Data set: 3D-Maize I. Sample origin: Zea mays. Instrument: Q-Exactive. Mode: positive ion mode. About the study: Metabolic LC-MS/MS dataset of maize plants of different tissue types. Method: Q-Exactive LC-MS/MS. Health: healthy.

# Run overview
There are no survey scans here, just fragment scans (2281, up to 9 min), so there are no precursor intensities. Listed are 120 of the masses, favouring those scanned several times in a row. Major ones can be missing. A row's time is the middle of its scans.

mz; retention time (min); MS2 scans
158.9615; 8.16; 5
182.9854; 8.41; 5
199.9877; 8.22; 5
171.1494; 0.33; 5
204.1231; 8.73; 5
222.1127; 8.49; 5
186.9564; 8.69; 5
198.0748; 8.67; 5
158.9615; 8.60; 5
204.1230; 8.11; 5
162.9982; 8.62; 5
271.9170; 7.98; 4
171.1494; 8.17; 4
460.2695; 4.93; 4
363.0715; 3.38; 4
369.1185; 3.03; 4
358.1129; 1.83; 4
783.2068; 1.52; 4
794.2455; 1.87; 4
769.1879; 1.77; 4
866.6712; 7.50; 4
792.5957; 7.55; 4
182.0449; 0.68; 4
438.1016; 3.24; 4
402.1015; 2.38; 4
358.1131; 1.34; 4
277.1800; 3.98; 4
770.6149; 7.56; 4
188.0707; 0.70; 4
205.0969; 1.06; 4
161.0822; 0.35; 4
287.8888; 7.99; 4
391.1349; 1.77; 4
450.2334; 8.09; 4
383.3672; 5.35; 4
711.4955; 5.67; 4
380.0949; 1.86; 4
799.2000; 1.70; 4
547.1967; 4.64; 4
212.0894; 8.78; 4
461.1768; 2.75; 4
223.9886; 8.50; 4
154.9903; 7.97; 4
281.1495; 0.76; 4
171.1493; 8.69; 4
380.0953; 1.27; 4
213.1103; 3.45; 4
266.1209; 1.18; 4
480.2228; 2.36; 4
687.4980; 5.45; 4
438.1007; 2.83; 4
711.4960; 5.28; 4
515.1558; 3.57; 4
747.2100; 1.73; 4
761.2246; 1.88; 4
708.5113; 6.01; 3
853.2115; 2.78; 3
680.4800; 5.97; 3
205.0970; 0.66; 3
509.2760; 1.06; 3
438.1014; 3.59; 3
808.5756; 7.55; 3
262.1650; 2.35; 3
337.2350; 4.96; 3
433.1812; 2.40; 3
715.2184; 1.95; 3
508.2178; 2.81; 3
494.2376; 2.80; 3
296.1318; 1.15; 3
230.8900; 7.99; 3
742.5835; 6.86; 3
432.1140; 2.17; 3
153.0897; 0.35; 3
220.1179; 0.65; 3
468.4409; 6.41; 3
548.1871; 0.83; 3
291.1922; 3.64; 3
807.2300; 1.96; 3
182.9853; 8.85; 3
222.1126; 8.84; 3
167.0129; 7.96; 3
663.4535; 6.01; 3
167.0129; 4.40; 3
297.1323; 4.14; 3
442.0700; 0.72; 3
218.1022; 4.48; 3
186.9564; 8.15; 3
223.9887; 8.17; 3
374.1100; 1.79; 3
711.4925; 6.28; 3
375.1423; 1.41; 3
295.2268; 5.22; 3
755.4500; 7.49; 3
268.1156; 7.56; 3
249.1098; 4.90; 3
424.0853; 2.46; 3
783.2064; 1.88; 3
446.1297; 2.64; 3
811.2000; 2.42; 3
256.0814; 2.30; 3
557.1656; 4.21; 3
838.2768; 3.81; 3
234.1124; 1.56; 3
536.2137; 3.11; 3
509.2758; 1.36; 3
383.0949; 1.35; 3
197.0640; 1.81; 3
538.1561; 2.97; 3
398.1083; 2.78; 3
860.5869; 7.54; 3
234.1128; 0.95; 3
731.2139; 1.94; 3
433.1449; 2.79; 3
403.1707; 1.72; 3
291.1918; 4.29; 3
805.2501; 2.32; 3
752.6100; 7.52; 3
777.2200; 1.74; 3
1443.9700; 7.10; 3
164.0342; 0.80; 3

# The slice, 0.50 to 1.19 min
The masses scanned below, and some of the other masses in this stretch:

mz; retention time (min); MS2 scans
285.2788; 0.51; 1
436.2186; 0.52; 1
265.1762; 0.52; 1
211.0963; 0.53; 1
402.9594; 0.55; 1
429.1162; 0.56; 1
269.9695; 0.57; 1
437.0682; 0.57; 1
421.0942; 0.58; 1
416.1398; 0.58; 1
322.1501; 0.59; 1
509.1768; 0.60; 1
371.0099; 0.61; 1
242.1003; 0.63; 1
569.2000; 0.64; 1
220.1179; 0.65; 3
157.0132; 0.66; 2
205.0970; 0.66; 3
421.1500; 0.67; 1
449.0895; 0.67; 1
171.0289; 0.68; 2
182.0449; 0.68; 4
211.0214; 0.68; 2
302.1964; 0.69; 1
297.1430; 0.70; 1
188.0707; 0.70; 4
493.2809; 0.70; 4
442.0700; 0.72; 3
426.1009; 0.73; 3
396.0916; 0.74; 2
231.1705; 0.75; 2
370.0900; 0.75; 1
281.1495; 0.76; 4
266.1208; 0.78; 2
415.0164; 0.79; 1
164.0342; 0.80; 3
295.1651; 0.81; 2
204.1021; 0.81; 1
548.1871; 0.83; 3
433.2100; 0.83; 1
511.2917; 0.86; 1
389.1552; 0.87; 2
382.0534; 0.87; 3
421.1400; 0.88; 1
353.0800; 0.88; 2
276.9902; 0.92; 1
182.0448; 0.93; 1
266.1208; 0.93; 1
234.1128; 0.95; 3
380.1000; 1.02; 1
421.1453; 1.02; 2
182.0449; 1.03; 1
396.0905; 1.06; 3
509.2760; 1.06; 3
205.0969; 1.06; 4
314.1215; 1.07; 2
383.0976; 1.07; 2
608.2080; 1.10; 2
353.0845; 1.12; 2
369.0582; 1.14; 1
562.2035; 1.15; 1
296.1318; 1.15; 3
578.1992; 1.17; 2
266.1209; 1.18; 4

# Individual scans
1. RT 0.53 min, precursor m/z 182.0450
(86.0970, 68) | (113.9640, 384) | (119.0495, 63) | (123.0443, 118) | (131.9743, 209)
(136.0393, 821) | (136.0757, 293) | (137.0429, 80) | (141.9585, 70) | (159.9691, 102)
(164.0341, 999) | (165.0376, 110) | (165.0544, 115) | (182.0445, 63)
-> Likely DIBOA, O=C1C(O)Oc2ccccc2N1O (C8H7NO4, [M+H]+).
Structure candidates for C8H7NO4 [M+H]+, most likely first:
  DIBOA, O=C1C(O)Oc2ccccc2N1O: 0.73
  O=C1Nc2ccc(O)cc2OC1O: 0.04
  something else: 0.23
Peaks:
  182.0445: C8H8NO4+ (precursor)
  164.0341: C8H6NO3+ loss of H2O
  136.0393: C7H6NO2+ loss of CH2O2
  123.0443: C7H7O2+ loss of CHNO2

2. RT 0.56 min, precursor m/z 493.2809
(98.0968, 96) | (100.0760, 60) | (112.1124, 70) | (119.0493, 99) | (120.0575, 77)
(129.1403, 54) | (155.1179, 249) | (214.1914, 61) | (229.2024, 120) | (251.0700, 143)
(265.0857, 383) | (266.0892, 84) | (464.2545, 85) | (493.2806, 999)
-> [M+H]+ of C28H36N4O4; a weak lead is O=C1C2c3cc(ccc3OC2c2ccc(O)cc2)C2CC(O)=NCCCN1CCCCNCCCN2 or something close to it. Likely class: 2-arylbenzofuran flavonoids.
Structure candidates for C28H36N4O4 [M+H]+, most likely first:
  O=C1C2c3cc(ccc3OC2c2ccc(O)cc2)C2CC(O)=NCCCN1CCCCNCCCN2: 0.35
  O=C1CC2NCCCNCCCCN(CCCN1)C(=O)C=Cc1ccc(O)c(c1)Oc1ccc2cc1: 0.12
  O=C1CC2NCCCNCCCCN(CCCN1)C(=O)C1c3c(cccc32)OC1c1ccc(O)cc1: 0.11
  O=C1CC2NCCCCNCCCN(CCCN1)C(=O)C1c3cc2ccc3OC1c1ccc(O)cc1: 0.06
  something else: 0.36
Peaks:
  493.2806: C28H37N4O4+ (precursor)
  464.2545: C27H34N3O4+ loss of CH3N
  265.0857: C17H13O3+
  251.0700: C16H11O3+
  229.2024: C11H25N4O+
  214.1914: C11H24N3O+
  155.1179: C8H15N2O+
  120.0575: C8H8O+•
  119.0493: C8H7O+
  112.1124: C7H14N+
  100.0760: C5H10NO+
  98.0968: C6H12N+

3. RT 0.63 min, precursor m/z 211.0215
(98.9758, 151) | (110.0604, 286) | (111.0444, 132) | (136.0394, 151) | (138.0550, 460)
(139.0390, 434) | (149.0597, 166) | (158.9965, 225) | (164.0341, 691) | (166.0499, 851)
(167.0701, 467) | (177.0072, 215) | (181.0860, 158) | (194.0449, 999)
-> The ion is C7H8NaO6+. Another ion of the same compound would help confirm this. Much of the strong signal is not assigned to this ion.

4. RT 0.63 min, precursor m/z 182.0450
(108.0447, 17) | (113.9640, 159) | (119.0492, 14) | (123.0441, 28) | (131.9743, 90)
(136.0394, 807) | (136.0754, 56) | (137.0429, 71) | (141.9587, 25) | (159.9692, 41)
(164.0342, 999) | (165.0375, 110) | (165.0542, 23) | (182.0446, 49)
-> Likely DIBOA, O=C1C(O)Oc2ccccc2N1O (C8H7NO4, [M+H]+).
Structure candidates for C8H7NO4 [M+H]+, most likely first:
  DIBOA, O=C1C(O)Oc2ccccc2N1O: 0.76
  O=C1Nc2ccc(O)cc2OC1O: 0.04
  something else: 0.20
Peaks:
  182.0446: C8H8NO4+ (precursor)
  164.0342: C8H6NO3+ loss of H2O
  136.0394: C7H6NO2+ loss of CH2O2

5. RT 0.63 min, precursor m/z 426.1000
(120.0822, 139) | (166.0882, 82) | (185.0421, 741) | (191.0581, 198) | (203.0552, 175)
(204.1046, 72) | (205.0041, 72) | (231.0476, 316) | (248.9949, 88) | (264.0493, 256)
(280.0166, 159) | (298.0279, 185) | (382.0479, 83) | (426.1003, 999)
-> C16H21NNaO11+; most likely C16H21NO11 as [M+Na]+. No structure assigned. Likely class: Organooxygen compounds. This scan alone may not settle the call.
Structure candidates for C16H21NO11 [M+Na]+, most likely first:
  COc1ccc2c(c1OC)OC(OC1OC(CO)C(O)C(O)C1O)C(=O)N2O: 0.38
  COc1ccc2c(c1)OC(O)(C1(O)C(O)OC(CO)C(O)C1O)C(=O)N2OC: 0.04
  COc1cc2c(cc1OC)N(O)C(=O)C(OC1OC(CO)C(O)C(O)C1O)O2 (in silico): 0.03
  COc1c(CO)ccc2c1OC(OC1OC(CO)C(O)C(O)C1O)C(=O)N2O: 0.03
  something else: 0.52
Peaks:
  426.1003: C16H21NNaO11+ (precursor)
  264.0493: C10H11NNaO6+ loss of C6H10O5
  231.0476: C7H12NaO7+ loss of C9H9NO4
  203.0552: C8H11O6+
  191.0581: C10H9NO3+•
  185.0421: C6H10NaO5+

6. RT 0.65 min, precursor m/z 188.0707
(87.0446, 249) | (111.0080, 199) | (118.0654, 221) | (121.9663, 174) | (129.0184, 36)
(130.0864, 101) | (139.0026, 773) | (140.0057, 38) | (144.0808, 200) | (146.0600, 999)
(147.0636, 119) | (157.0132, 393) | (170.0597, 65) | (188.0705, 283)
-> Ion formula probably C11H10NO2+.

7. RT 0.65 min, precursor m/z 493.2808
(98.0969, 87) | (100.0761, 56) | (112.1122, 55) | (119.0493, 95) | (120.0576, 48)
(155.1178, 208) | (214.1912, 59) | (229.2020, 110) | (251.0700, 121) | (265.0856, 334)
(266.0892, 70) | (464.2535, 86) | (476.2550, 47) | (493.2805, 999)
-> [M+H]+ of C28H36N4O4; a weak lead is O=C1C2c3cc(ccc3OC2c2ccc(O)cc2)C2CC(O)=NCCCN1CCCCNCCCN2 or something close to it. Likely class: 2-arylbenzofuran flavonoids.
Structure candidates for C28H36N4O4 [M+H]+, most likely first:
  O=C1C2c3cc(ccc3OC2c2ccc(O)cc2)C2CC(O)=NCCCN1CCCCNCCCN2: 0.35
  O=C1CC2NCCCNCCCCN(CCCN1)C(=O)C=Cc1ccc(O)c(c1)Oc1ccc2cc1: 0.12
  O=C1CC2NCCCNCCCCN(CCCN1)C(=O)C1c3c(cccc32)OC1c1ccc(O)cc1: 0.11
  O=C1CC2NCCCCNCCCN(CCCN1)C(=O)C1c3cc2ccc3OC1c1ccc(O)cc1: 0.06
  something else: 0.36
Peaks:
  493.2805: C28H37N4O4+ (precursor)
  476.2550: C28H34N3O4+ loss of NH3
  464.2535: C27H34N3O4+ loss of CH3N
  251.0700: C16H11O3+
  229.2020: C11H25N4O+
  214.1912: C11H24N3O+
  155.1178: C8H15N2O+
  120.0576: C8H8O+•
  119.0493: C8H7O+
  112.1122: C7H14N+
  100.0761: C5H10NO+
  98.0969: C6H12N+

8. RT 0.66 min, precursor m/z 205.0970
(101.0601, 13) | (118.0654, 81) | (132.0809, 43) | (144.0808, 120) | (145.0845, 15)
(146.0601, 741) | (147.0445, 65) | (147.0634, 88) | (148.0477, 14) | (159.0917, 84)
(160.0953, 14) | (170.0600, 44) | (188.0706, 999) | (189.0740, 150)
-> Neutral formula C11H12N2O2 ([M+H]+); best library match Tryptophan, SMILES O=C(O)C(N)Cc1c[nH]c2ccccc12. The spectrum does not separate it from O=C(O)CNCc1c[nH]c2ccccc12. Belongs to Organoheterocyclic compounds > Indoles and derivatives.
Peaks:
  188.0706: C11H10NO2+ loss of NH3
  170.0600: C11H8NO+ loss of H2O + NH3
  159.0917: C10H11N2+ loss of CH2O2
  146.0601: C9H8NO+ loss of C2H5NO
  144.0808: C10H10N+ loss of CH3NO2
  132.0809: C9H10N+ loss of C2H3NO2
  118.0654: C8H8N+ loss of C3H5NO2

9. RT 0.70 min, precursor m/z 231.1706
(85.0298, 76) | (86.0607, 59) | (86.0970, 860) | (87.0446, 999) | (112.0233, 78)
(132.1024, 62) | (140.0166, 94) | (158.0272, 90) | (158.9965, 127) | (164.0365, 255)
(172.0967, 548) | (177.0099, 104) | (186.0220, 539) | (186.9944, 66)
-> C11H23N2O3+; most likely C11H22N2O3 as [M+H]+. No structure assigned. Likely class: Carboxylic acids and derivatives.
Peaks:
  172.0967: C8H14NO3+ loss of C3H9N
  132.1024: C6H14NO2+ loss of C5H9NO
  87.0446: C4H7O2+ loss of C7H16N2O
  86.0970: C5H12N+ loss of C6H11NO3
  86.0607: C4H8NO+ loss of C7H15NO2

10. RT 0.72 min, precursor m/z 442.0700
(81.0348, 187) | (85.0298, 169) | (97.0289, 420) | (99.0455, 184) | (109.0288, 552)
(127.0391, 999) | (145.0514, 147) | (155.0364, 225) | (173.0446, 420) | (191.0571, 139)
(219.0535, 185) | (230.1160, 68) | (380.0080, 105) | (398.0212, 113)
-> By mass alone: 109.0288 C6H5O2+, 97.0289 C5H5O2+.

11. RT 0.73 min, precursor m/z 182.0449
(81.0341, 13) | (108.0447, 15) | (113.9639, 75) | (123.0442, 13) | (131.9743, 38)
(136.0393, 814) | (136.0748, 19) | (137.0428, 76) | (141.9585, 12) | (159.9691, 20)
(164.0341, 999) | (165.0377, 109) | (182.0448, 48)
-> Level 3: C8H7NO4 | [M+H]+ | DIBOA or isomer | O=C1C(O)Oc2ccccc2N1O. Compound class: Organoheterocyclic compounds / Benzoxazines.
Peaks:
  182.0448: C8H8NO4+ (precursor)
  164.0341: C8H6NO3+ loss of H2O
  136.0393: C7H6NO2+ loss of CH2O2
  123.0442: C7H7O2+ loss of CHNO2
  108.0447: C6H6NO+ loss of C2H2O3

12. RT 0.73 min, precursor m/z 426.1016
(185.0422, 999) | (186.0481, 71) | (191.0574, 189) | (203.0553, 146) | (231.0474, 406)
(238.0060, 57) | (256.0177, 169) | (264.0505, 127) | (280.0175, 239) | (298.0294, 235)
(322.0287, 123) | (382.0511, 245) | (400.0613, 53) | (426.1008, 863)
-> C16H21NNaO11+; most likely C16H21NO11 as [M+Na]+. No structure assigned. Likely class: Organooxygen compounds. This scan alone may not settle the call.
Structure candidates for C16H21NO11 [M+Na]+, most likely first:
  COc1ccc2c(c1OC)OC(OC1OC(CO)C(O)C(O)C1O)C(=O)N2O: 0.38
  COc1ccc2c(c1)OC(O)(C1(O)C(O)OC(CO)C(O)C1O)C(=O)N2OC: 0.04
  COc1cc2c(cc1OC)N(O)C(=O)C(OC1OC(CO)C(O)C(O)C1O)O2 (in silico): 0.03
  COc1c(CO)ccc2c1OC(OC1OC(CO)C(O)C(O)C1O)C(=O)N2O: 0.03
  something else: 0.52
Peaks:
  426.1008: C16H21NNaO11+ (precursor)
  382.0511: C14H15NaO11+•
  298.0294: C10H11NaO9+•
  264.0505: C12H10NO6+
  231.0474: C7H12NaO7+ loss of C9H9NO4
  203.0553: C8H11O6+
  191.0574: C10H9NO3+•
  185.0422: C6H10NaO5+

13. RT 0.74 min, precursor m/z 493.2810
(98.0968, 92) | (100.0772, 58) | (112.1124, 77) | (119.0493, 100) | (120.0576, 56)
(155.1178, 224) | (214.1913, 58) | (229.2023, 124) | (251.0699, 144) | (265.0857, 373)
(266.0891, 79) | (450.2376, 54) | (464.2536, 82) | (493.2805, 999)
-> [M+H]+ of C28H36N4O4; a weak lead is O=C1C2c3cc(ccc3OC2c2ccc(O)cc2)C2CC(O)=NCCCN1CCCCNCCCN2 or something close to it. Likely class: 2-arylbenzofuran flavonoids.
Structure candidates for C28H36N4O4 [M+H]+, most likely first:
  O=C1C2c3cc(ccc3OC2c2ccc(O)cc2)C2CC(O)=NCCCN1CCCCNCCCN2: 0.35
  O=C1CC2NCCCNCCCCN(CCCN1)C(=O)C=Cc1ccc(O)c(c1)Oc1ccc2cc1: 0.12
  O=C1CC2NCCCNCCCCN(CCCN1)C(=O)C1c3c(cccc32)OC1c1ccc(O)cc1: 0.11
  O=C1CC2NCCCCNCCCN(CCCN1)C(=O)C1c3cc2ccc3OC1c1ccc(O)cc1: 0.06
  something else: 0.36
Peaks:
  493.2805: C28H37N4O4+ (precursor)
  464.2536: C27H34N3O4+ loss of CH3N
  265.0857: C17H13O3+
  229.2023: C11H25N4O+
  214.1913: C11H24N3O+
  155.1178: C8H15N2O+
  120.0576: C8H8O+•
  119.0493: C8H7O+
  112.1124: C7H14N+
  98.0968: C6H12N+

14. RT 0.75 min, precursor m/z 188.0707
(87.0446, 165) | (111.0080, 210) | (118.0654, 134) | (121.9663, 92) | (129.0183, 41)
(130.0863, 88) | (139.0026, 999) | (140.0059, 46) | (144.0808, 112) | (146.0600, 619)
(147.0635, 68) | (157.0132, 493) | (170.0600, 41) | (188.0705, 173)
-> Appears at about the same time as scan 8, and together they fit one molecule, C11H12N2O2, as [M+H]+ there and [M+H-NH3]+ here. That would make the ion C11H10NO2+.

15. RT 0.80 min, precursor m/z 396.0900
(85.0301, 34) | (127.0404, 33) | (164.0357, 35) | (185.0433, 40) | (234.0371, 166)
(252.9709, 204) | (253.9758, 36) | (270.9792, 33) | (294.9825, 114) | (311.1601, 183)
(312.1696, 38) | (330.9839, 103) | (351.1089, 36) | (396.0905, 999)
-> C15H19NNaO10+; most likely C15H19NO10 as [M+Na]+. No structure assigned.

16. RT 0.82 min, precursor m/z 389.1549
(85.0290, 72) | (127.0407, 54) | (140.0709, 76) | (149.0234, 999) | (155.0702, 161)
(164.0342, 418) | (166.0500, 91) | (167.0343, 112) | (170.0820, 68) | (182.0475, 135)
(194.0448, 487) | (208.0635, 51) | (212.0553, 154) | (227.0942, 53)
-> By mass alone: 170.0820 C8H12NO3+, 140.0709 C7H10NO2+, 85.0290 C4H5O2+. Tentative formulas, best first: C16H25N2O9+, score 0.46.

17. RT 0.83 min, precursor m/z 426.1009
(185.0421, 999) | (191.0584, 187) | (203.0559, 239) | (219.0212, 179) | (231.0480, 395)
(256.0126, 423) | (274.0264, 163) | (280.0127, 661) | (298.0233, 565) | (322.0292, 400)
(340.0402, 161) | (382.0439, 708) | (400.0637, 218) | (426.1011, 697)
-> The ion is C16H21NNaO11+. This scan alone may not settle the call.

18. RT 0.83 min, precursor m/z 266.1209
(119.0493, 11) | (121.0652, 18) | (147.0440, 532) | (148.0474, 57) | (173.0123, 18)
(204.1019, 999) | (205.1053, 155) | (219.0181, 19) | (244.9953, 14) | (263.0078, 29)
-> C14H20NO2S+; most likely C14H20NO2S as [M]+. No structure assigned.
Structure candidates for C14H20NO2S [M]+, most likely first:
  C[S+](C)CCCNC(=O)C=Cc1ccc(O)cc1 (in silico): 0.24
  something else: 0.76
Peaks:
  204.1019: C12H14NO2+ loss of C2H6S
  147.0440: C9H7O2+ loss of C5H13NS

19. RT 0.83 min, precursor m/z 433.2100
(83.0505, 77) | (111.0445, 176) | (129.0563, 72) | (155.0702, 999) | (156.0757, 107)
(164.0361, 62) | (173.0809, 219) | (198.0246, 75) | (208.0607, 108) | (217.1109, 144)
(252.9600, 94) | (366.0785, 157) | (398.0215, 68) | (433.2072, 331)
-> By mass alone: 111.0445 C6H7O2+.

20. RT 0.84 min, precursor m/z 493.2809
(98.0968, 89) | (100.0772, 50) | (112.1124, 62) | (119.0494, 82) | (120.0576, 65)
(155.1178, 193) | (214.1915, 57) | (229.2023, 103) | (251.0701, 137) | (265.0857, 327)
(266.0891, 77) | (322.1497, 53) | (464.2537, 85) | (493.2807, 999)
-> [M+H]+ of C28H36N4O4; a weak lead is O=C1C2c3cc(ccc3OC2c2ccc(O)cc2)C2CC(O)=NCCCN1CCCCNCCCN2 or something close to it. Likely class: 2-arylbenzofuran flavonoids.
Structure candidates for C28H36N4O4 [M+H]+, most likely first:
  O=C1C2c3cc(ccc3OC2c2ccc(O)cc2)C2CC(O)=NCCCN1CCCCNCCCN2: 0.35
  O=C1CC2NCCCNCCCCN(CCCN1)C(=O)C=Cc1ccc(O)c(c1)Oc1ccc2cc1: 0.12
  O=C1CC2NCCCNCCCCN(CCCN1)C(=O)C1c3c(cccc32)OC1c1ccc(O)cc1: 0.11
  O=C1CC2NCCCCNCCCN(CCCN1)C(=O)C1c3cc2ccc3OC1c1ccc(O)cc1: 0.06
  something else: 0.36
Peaks:
  493.2807: C28H37N4O4+ (precursor)
  464.2537: C27H34N3O4+ loss of CH3N
  265.0857: C17H13O3+
  251.0701: C16H11O3+
  229.2023: C11H25N4O+
  214.1915: C11H24N3O+
  155.1178: C8H15N2O+
  120.0576: C8H8O+•
  119.0494: C8H7O+
  112.1124: C7H14N+
  98.0968: C6H12N+

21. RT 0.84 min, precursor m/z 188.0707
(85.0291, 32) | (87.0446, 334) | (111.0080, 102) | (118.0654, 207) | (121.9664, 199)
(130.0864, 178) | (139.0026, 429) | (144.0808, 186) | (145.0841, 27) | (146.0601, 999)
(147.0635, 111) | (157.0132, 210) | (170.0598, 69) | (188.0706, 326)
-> Elutes with scan 8, and the two masses fit one molecule, C11H12N2O2, as [M+H]+ there and [M+H-NH3]+ here. The ion is then C11H10NO2+.

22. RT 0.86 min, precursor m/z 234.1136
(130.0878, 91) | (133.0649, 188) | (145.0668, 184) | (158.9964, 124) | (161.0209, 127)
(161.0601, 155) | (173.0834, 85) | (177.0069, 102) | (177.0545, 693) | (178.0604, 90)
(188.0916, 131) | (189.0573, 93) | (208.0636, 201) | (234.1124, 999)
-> C13H16NO3+; most likely C13H15NO3 as [M+H]+. No structure assigned.

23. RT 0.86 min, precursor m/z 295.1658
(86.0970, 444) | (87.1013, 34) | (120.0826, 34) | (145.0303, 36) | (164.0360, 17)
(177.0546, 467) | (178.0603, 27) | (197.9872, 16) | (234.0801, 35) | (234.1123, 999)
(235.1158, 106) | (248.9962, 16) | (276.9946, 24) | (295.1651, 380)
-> Ion formula probably C15H23N2O4+.
Peaks:
  295.1651: C15H23N2O4+ (precursor)
  234.1123: C13H16NO3+ loss of C2H7NO
  177.0546: C10H9O3+ loss of C5H14N2O
  86.0970: C5H12N+

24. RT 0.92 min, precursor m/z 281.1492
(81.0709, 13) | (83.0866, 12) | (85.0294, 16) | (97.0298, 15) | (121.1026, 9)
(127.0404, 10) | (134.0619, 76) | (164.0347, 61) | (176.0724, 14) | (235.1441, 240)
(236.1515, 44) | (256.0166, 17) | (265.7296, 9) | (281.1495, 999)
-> Ion formula probably C14H21N2O4+. This scan alone may not settle the call.
Peaks:
  281.1495: C14H21N2O4+ (precursor)
  236.1515: C13H20N2O2+•
  235.1441: C13H19N2O2+ loss of CH2O2
  164.0347: C8H6NO3+ loss of C6H15NO
  85.0294: C4H5O2+ loss of C10H16N2O2
  83.0866: C6H11+ loss of C8H10N2O4
  81.0709: C6H9+

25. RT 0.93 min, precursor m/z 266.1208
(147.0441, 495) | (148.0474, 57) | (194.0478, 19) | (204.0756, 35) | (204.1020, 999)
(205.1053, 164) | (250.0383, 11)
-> C14H20NO2S+; most likely C14H20NO2S as [M]+. No structure assigned.
Structure candidates for C14H20NO2S [M]+, most likely first:
  C[S+](C)CCCNC(=O)C=Cc1ccc(O)cc1 (in silico): 0.24
  something else: 0.76
Peaks:
  204.1020: C12H14NO2+ loss of C2H6S
  147.0441: C9H7O2+ loss of C5H13NS

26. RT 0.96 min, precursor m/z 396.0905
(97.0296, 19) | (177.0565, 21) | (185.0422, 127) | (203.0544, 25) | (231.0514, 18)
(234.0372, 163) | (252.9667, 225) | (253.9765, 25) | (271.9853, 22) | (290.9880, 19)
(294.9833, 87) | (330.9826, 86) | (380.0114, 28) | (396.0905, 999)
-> The ion is C15H19NNaO10+. This scan alone may not settle the call.

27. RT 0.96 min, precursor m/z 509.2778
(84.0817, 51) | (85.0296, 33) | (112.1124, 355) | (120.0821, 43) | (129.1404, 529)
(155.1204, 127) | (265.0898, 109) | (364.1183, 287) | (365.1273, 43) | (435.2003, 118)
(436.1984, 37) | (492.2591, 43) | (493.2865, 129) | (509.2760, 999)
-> By mass alone: 112.1124 C7H14N+, 84.0817 C5H10N+.

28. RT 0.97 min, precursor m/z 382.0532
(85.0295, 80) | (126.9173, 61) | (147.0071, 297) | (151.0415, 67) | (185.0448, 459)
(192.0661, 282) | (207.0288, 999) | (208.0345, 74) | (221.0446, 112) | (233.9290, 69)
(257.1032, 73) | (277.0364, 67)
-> Tentative formulas, best first: C15H16N3O5S2+, score 0.32.

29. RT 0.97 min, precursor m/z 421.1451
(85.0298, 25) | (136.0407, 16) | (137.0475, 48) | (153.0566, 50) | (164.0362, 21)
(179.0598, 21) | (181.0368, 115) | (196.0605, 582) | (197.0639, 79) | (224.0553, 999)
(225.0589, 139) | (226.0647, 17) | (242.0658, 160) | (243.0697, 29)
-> Likely COc1ccc2c(c1OC)OC(OC1OC(CO)C(O)C(O)C1O)C(=O)N2O or a close isomer (C16H21NO11, [M+NH4]+).
Peaks:
  242.0658: C10H12NO6+ loss of C6H13NO5
  224.0553: C10H10NO5+ loss of C6H15NO6
  196.0605: C9H10NO4+
  181.0368: C8H7NO4+•

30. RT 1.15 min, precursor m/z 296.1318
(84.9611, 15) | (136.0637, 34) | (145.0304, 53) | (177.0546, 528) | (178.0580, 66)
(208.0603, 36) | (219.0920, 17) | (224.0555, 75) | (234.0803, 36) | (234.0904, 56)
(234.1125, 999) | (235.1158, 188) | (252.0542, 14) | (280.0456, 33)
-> C15H22NO3S+; most likely C15H22NO3S as [M]+. No structure assigned.
Structure candidates for C15H22NO3S [M]+, most likely first:
  COc1cc(C=CC(=O)NCCC[S+](C)C)ccc1O (in silico): 0.23
  something else: 0.77
Peaks:
  234.1125: C13H16NO3+ loss of C2H6S
  177.0546: C10H9O3+ loss of C5H13NS

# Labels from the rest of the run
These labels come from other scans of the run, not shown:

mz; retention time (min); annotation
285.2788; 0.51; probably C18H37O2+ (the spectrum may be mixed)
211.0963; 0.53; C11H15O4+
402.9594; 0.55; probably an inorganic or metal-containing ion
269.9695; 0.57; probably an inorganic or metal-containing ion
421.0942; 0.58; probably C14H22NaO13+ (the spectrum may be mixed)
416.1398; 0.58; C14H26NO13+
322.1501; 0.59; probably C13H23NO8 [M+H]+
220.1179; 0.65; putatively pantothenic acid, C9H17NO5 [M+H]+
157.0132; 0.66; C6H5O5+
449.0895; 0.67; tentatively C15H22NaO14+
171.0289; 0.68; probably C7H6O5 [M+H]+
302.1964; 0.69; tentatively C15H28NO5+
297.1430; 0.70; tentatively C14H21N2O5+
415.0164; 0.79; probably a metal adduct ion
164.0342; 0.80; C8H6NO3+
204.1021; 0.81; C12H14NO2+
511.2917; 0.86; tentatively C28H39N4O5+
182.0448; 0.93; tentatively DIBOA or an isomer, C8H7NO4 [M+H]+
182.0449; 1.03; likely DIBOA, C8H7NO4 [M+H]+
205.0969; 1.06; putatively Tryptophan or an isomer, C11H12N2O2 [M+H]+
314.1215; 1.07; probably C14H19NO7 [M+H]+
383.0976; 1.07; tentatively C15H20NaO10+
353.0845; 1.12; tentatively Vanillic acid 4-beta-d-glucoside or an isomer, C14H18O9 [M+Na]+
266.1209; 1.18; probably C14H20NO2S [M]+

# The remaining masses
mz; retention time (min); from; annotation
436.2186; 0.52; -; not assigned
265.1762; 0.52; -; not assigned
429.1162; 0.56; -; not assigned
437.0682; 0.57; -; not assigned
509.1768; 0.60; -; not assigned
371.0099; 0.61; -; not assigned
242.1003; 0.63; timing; probably [M+Na]+ of the molecule that gives 220.1179 (putatively pantothenic acid)
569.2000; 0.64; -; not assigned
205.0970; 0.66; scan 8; putatively Tryptophan or an isomer, C11H12N2O2 [M+H]+
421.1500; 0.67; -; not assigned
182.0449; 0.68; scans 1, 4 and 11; likely DIBOA, C8H7NO4 [M+H]+
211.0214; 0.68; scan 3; probably C7H8NaO6+ (the spectrum may be mixed)
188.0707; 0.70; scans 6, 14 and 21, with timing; probably [M+H-NH3]+ of the molecule that gives 205.0970 (putatively Tryptophan or an isomer)
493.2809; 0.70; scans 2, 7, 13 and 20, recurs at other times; tentatively O=C1C2c3cc(ccc3OC2c2ccc(O)cc2)C2CC(O)=NCCCN1CCCCNCCCN2 or an isomer, C28H36N4O4 [M+H]+ (perhaps background, or a peak's tail)
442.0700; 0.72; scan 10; not assigned
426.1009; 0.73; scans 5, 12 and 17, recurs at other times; probably C16H21NO11 [M+Na]+ (perhaps background, or a peak's tail)
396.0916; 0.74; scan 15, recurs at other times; probably C15H19NO10 [M+Na]+ (perhaps background, or a peak's tail)
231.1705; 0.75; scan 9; probably C11H22N2O3 [M+H]+
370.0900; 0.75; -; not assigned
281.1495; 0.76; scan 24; tentatively C14H21N2O4+
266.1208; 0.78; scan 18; probably C14H20NO2S [M]+
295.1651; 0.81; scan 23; tentatively C15H23N2O4+
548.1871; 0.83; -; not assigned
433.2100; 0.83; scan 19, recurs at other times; not assigned (perhaps background, or a peak's tail)
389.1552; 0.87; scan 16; not assigned
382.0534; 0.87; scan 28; not assigned
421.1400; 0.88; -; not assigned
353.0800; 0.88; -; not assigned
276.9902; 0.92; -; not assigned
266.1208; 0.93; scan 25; probably C14H20NO2S [M]+
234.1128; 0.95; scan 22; probably C13H15NO3 [M+H]+
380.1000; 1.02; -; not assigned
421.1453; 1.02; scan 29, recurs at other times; likely COc1ccc2c(c1OC)OC(OC1OC(CO)C(O)C(O)C1O)C(=O)N2O or an isomer, C16H21NO11 [M+NH4]+ (perhaps background, or a peak's tail)
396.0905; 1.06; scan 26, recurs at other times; probably C15H19NNaO10+ (perhaps background, or a peak's tail)
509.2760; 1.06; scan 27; not assigned
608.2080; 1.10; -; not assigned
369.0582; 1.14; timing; probably [M+K]+ of the molecule that gives 353.0845 (tentatively Vanillic acid 4-beta-d-glucoside or an isomer)
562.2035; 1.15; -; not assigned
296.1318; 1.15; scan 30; probably C15H22NO3S [M]+
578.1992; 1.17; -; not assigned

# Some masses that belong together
- At 0.65 min, 2 masses probably come from one molecule, putatively pantothenic acid (C9H17NO5): 220.1179 [M+H]+ and 242.1003 [M+Na]+.
- At 0.66 min, 2 masses probably come from one molecule, putatively Tryptophan or an isomer (C11H12N2O2): 205.0970 [M+H]+ and 188.0707 [M+H-NH3]+.
- At 1.12 min, 2 masses probably come from one molecule, tentatively Vanillic acid 4-beta-d-glucoside or an isomer (C14H18O9): 353.0845 [M+Na]+ and 369.0582 [M+K]+.